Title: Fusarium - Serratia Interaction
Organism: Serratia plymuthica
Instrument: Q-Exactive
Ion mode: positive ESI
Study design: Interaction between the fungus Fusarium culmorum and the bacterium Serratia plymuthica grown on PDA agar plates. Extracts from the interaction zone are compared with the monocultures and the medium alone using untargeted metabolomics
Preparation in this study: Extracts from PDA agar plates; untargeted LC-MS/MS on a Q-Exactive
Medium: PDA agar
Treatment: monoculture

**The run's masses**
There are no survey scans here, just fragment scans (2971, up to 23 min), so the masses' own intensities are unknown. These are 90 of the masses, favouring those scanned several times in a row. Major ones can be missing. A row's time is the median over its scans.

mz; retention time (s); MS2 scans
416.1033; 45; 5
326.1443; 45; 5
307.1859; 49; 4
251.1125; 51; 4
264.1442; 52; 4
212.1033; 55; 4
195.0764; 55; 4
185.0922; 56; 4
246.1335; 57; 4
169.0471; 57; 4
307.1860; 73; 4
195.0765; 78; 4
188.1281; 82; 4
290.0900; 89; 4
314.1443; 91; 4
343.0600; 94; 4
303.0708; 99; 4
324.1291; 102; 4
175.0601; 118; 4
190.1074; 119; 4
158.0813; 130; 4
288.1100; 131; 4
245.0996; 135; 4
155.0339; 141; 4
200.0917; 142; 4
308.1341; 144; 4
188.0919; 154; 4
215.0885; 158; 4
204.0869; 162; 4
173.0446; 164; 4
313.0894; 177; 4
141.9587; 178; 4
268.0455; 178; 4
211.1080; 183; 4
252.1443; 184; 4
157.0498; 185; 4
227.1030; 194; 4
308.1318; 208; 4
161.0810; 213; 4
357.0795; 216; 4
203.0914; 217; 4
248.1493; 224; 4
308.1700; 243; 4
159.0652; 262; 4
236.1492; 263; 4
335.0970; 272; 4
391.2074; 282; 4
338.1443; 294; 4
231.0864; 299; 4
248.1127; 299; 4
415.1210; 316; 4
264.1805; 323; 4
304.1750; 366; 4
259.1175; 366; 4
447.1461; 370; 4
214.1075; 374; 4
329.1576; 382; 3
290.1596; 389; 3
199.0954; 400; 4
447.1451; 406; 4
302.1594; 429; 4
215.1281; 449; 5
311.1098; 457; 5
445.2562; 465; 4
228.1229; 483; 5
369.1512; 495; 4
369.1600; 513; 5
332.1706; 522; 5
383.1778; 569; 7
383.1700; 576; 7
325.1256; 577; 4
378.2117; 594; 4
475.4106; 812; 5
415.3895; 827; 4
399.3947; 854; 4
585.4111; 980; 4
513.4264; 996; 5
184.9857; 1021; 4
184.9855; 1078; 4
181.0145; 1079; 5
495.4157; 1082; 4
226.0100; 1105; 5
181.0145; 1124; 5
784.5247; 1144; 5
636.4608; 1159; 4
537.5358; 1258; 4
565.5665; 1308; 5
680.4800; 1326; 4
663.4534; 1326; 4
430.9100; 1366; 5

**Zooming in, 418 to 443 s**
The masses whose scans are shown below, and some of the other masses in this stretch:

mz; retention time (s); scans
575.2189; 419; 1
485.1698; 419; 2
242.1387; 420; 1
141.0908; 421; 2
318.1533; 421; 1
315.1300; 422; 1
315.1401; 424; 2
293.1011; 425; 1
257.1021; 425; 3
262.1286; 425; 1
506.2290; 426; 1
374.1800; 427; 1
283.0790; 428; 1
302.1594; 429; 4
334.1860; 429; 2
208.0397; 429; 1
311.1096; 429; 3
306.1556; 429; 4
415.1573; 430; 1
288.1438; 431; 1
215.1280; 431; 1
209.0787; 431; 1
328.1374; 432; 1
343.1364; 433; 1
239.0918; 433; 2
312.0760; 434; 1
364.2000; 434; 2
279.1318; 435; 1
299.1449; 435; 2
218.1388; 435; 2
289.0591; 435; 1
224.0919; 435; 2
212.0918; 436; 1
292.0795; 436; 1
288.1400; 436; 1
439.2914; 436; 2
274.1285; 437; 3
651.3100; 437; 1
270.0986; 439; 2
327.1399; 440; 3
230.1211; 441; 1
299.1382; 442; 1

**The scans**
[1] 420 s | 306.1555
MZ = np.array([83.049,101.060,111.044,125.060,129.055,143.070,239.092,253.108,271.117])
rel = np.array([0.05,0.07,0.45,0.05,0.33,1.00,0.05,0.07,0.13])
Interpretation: Ion C13H24NO7+, likely [M+NH4]+ of C13H20O7; structure open.
Peak assignments:
- 83.049 C5H7O+
- 101.060 C5H9O2+
- 111.044 C6H7O2+
- 125.060 C7H9O2+
- 129.055 C6H9O3+
- 143.070 C7H11O3+
- 239.092 C12H15O5+
- 253.108 C13H17O5+ (loss of 2 H2O + NH3)
- 271.117 C13H19O6+ (loss of H2O + NH3)

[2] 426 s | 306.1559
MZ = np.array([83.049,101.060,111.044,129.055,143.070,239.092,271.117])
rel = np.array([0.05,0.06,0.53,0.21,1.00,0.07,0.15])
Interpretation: Ion C13H24NO7+, likely [M+NH4]+ of C13H20O7; structure open.
Peak assignments:
- 83.049 C5H7O+
- 101.060 C5H9O2+
- 111.044 C6H7O2+
- 129.055 C6H9O3+
- 143.070 C7H11O3+
- 239.092 C12H15O5+
- 271.117 C13H19O6+ (loss of H2O + NH3)

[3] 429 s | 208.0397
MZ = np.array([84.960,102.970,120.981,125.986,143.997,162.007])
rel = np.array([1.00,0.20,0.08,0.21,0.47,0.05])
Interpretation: Reads as calcium adduct ion (CaC7H10N3O2+).

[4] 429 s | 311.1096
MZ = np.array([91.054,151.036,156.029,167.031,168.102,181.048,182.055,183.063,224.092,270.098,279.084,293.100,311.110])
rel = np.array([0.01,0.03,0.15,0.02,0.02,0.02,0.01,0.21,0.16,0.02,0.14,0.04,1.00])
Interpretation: Composition C13H20NaO7+; not identified further. Possibly formed in the source.
Peak assignments:
- 91.054 C7H7+
- 151.036 C6H8NaO3+
- 167.031 C6H8NaO4+
- 181.048 C7H10NaO4+
- 183.063 C7H12NaO4+
- 279.084 C12H16NaO6+ (loss of CH4O)
- 293.100 C13H18NaO6+ (loss of H2O)
- 311.110 C13H20NaO7+ (precursor)

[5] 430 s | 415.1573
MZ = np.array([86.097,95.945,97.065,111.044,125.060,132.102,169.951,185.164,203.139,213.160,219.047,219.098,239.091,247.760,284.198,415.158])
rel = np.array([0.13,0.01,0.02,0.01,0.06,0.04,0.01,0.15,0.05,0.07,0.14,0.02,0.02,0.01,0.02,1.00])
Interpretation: Low-mass fragments fit 125.060 C7H9O2+, 111.044 C6H7O2+, 97.065 C6H9O+, 86.097 C5H12N+. Possible markers: 86.097 (leucine or isoleucine immonium). No confident formula. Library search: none.

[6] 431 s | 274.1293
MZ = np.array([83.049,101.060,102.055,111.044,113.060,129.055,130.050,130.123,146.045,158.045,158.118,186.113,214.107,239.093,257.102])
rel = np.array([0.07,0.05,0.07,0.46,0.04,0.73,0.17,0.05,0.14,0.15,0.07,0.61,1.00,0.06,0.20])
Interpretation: Composition C12H20NO6+; not identified further. Likely class: Carboxylic acids and derivatives.
Peak assignments:
- 83.049 C5H7O+
- 101.060 C5H9O2+
- 102.055 C4H8NO2+
- 111.044 C6H7O2+
- 113.060 C6H9O2+
- 129.055 C6H9O3+
- 130.050 C5H8NO3+
- 130.123 C7H16NO+
- 146.045 C5H8NO4+
- 158.045 C6H8NO4+
- 158.118 C8H16NO2+
- 186.113 C9H16NO3+ (loss of C3H4O3)
- 214.107 C10H16NO4+ (loss of C2H4O2)
- 257.102 C12H17O6+ (loss of NH3)

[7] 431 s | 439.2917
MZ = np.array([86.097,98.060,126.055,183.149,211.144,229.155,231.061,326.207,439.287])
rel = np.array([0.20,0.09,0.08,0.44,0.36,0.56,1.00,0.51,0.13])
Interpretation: Ion C22H39N4O5+, likely [M+H]+ of C22H38N4O5; structure open. Likely class: Polypeptides.
Peak assignments:
- 86.097 C5H12N+
- 98.060 C5H8NO+
- 126.055 C6H8NO2+
- 183.149 C10H19N2O+
- 211.144 C11H19N2O2+
- 229.155 C11H21N2O3+
- 326.207 C16H28N3O4+
- 439.287 C22H39N4O5+ (precursor)
Chance of each structure for C22H38N4O5 [M+H]+:
- 12% CC(C)CC(N)C(=O)N1CCCC1C(=O)N1CCCC1C(=O)NC(CC(C)C)C(=O)O
- 7% CCC(C)C(NC(=O)C1CCCN1C(=O)C1CCCN1C(=O)C(N)CC(C)C)C(=O)O (in silico)
- 4% CCC(C)C(N)C(=O)N1CCCC1C(=O)N1CCCC1C(=O)NC(C(=O)O)C(C)CC (in silico)
- 77% something else

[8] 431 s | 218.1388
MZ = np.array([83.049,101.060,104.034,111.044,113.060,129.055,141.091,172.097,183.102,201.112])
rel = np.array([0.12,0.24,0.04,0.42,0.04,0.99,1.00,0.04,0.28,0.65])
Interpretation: Composition C10H20NO4+; not identified further.
Peak assignments:
- 83.049 C5H7O+
- 101.060 C5H9O2+
- 111.044 C6H7O2+
- 113.060 C6H9O2+
- 129.055 C6H9O3+ (loss of C4H11NO)
- 141.091 C8H13O2+ (loss of C2H7NO2)
- 172.097 C8H14NO3+ (loss of C2H6O)
- 183.102 C10H15O3+ (loss of H2O + NH3)
- 201.112 C10H17O4+ (loss of NH3)

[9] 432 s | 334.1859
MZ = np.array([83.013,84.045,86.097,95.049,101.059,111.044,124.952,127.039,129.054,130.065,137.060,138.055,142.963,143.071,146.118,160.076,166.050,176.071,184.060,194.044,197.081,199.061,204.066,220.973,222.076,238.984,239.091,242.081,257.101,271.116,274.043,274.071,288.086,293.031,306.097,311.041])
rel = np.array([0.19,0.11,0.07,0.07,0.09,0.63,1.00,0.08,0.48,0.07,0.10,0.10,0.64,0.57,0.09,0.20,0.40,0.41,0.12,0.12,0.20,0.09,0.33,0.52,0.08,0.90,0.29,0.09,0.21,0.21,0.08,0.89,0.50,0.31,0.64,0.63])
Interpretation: Reads as calcium adduct ion (CaC10H31N4O4Na+).

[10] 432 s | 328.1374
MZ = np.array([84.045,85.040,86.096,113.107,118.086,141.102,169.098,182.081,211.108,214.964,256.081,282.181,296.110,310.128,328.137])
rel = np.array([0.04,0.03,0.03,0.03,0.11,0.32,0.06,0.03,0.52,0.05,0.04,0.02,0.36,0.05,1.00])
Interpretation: Composition C13H23NNaO7+; not identified further. This ion alone may not settle the call.

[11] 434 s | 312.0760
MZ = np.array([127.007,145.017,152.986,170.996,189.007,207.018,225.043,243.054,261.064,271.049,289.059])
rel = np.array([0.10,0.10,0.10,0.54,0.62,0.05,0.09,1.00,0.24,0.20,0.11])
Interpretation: Tentative formulas, best first: C10H20NO6P2+, score 0.18. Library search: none.

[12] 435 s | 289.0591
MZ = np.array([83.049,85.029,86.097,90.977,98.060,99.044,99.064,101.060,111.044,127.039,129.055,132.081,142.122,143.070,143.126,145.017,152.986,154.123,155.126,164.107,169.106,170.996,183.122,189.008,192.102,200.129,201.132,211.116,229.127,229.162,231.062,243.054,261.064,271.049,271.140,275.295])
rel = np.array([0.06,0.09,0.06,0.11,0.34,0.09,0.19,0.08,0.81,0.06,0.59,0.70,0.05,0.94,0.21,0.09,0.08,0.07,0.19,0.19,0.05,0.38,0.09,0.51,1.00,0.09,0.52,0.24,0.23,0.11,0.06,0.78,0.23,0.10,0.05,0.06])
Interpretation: Mass differences fit H2O to 271.049, CO to 261.064, CH2O2 to 243.054. Low-mass fragments fit 132.081 C9H10N+, 86.097 C5H12N+, 85.029 C4H5O2+, 83.049 C5H7O+. Tentative formulas, best first: C11H14ClN2O5+, score 0.18. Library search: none.

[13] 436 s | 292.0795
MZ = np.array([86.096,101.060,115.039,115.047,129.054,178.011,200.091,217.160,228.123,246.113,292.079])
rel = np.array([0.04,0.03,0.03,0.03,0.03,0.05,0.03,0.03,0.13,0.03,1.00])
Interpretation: Composition C12H15NNaO6+; not identified further. This ion alone may not settle the call.

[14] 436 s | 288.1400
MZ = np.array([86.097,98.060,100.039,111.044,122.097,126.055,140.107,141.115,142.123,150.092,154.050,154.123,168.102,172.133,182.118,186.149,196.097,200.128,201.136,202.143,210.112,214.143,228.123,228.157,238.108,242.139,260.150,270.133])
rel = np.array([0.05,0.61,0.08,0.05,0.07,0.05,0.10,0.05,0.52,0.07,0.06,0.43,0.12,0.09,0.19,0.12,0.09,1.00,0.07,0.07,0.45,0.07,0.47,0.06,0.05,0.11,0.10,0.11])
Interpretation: Low-mass fragments fit 150.092 C9H12NO+, 142.123 C8H16NO+, 122.097 C8H12N+, 98.060 C5H8NO+, 86.097 C5H12N+. No confident formula. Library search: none.

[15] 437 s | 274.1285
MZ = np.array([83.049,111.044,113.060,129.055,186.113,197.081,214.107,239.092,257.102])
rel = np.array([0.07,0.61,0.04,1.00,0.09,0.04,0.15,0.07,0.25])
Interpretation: Composition C12H20NO6+; not identified further.
Peak assignments:
- 83.049 C5H7O+
- 111.044 C6H7O2+
- 113.060 C6H9O2+
- 129.055 C6H9O3+
- 186.113 C9H16NO3+ (loss of C3H4O3)
- 197.081 C10H13O4+ (loss of C2H7NO2)
- 214.107 C10H16NO4+ (loss of C2H4O2)
- 239.092 C12H15O5+ (loss of H2O + NH3)
- 257.102 C12H17O6+ (loss of NH3)

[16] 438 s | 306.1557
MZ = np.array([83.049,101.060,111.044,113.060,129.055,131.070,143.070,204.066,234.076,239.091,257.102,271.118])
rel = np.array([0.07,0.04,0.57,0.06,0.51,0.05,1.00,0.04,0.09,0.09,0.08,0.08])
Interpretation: Ion C13H24NO7+, likely [M+NH4]+ of C13H20O7; structure open.
Peak assignments:
- 83.049 C5H7O+
- 101.060 C5H9O2+
- 111.044 C6H7O2+
- 113.060 C6H9O2+
- 129.055 C6H9O3+
- 131.070 C6H11O3+
- 143.070 C7H11O3+
- 204.066 C11H10NO3+
- 239.091 C12H15O5+
- 257.102 C12H17O6+
- 271.118 C13H19O6+ (loss of H2O + NH3)

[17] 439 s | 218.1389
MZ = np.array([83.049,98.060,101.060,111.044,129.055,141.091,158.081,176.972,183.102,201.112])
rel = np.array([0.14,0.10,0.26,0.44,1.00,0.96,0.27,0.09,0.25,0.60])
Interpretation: Composition C10H20NO4+; not identified further.
Peak assignments:
- 83.049 C5H7O+
- 101.060 C5H9O2+
- 111.044 C6H7O2+
- 129.055 C6H9O3+ (loss of C4H11NO)
- 141.091 C8H13O2+ (loss of C2H7NO2)
- 158.081 C7H12NO3+ (loss of C3H8O)
- 183.102 C10H15O3+ (loss of H2O + NH3)
- 201.112 C10H17O4+ (loss of NH3)

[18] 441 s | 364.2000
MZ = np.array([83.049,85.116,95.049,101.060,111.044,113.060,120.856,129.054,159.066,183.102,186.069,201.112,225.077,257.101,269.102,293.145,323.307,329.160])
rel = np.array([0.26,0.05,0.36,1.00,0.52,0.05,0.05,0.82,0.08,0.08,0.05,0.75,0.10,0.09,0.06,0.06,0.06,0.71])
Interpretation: Low-mass fragments fit 113.060 C6H9O2+, 111.044 C6H7O2+, 101.060 C5H9O2+, 95.049 C6H7O+, 83.049 C5H7O+. No confident formula. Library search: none.

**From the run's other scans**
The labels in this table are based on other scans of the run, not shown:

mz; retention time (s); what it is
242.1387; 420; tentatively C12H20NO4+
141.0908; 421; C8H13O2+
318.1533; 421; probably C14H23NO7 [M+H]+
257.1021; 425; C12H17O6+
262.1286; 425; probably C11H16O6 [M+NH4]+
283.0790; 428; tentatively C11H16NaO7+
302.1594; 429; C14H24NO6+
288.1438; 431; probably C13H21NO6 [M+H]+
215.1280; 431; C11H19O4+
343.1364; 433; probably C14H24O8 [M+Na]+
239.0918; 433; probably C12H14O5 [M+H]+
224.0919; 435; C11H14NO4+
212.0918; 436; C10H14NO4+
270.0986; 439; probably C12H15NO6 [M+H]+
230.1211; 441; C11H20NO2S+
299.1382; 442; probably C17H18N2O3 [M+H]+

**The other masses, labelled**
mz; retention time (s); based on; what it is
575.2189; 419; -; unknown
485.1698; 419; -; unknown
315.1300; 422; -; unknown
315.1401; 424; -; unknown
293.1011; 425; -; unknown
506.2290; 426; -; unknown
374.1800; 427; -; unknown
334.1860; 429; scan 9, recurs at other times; probably a calcium adduct ion (perhaps background, or a peak's tail)
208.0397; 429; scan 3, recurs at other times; probably a calcium adduct ion (perhaps background, or a peak's tail)
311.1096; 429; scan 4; probably C13H20NaO7+
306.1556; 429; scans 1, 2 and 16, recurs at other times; probably C13H20O7 [M+NH4]+ (perhaps background, or a peak's tail)
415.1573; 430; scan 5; unknown
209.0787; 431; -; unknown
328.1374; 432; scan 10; probably C13H23NNaO7+
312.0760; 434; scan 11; unknown
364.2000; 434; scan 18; unknown
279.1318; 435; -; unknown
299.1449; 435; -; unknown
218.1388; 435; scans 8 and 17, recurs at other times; C10H20NO4+ (perhaps background, or a peak's tail)
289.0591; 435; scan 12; unknown
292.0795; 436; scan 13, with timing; probably [M+Na]+ of the molecule that gives 270.0986 (C12H15NO6)
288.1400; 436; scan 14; unknown
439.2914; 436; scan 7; probably C22H38N4O5 [M+H]+
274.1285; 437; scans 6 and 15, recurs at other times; C12H20NO6+ (perhaps background, or a peak's tail)
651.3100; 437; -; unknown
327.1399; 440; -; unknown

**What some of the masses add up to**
- At 439 s, 2 masses probably come from one molecule, C12H15NO6: 270.0986 [M+H]+ and 292.0795 [M+Na]+.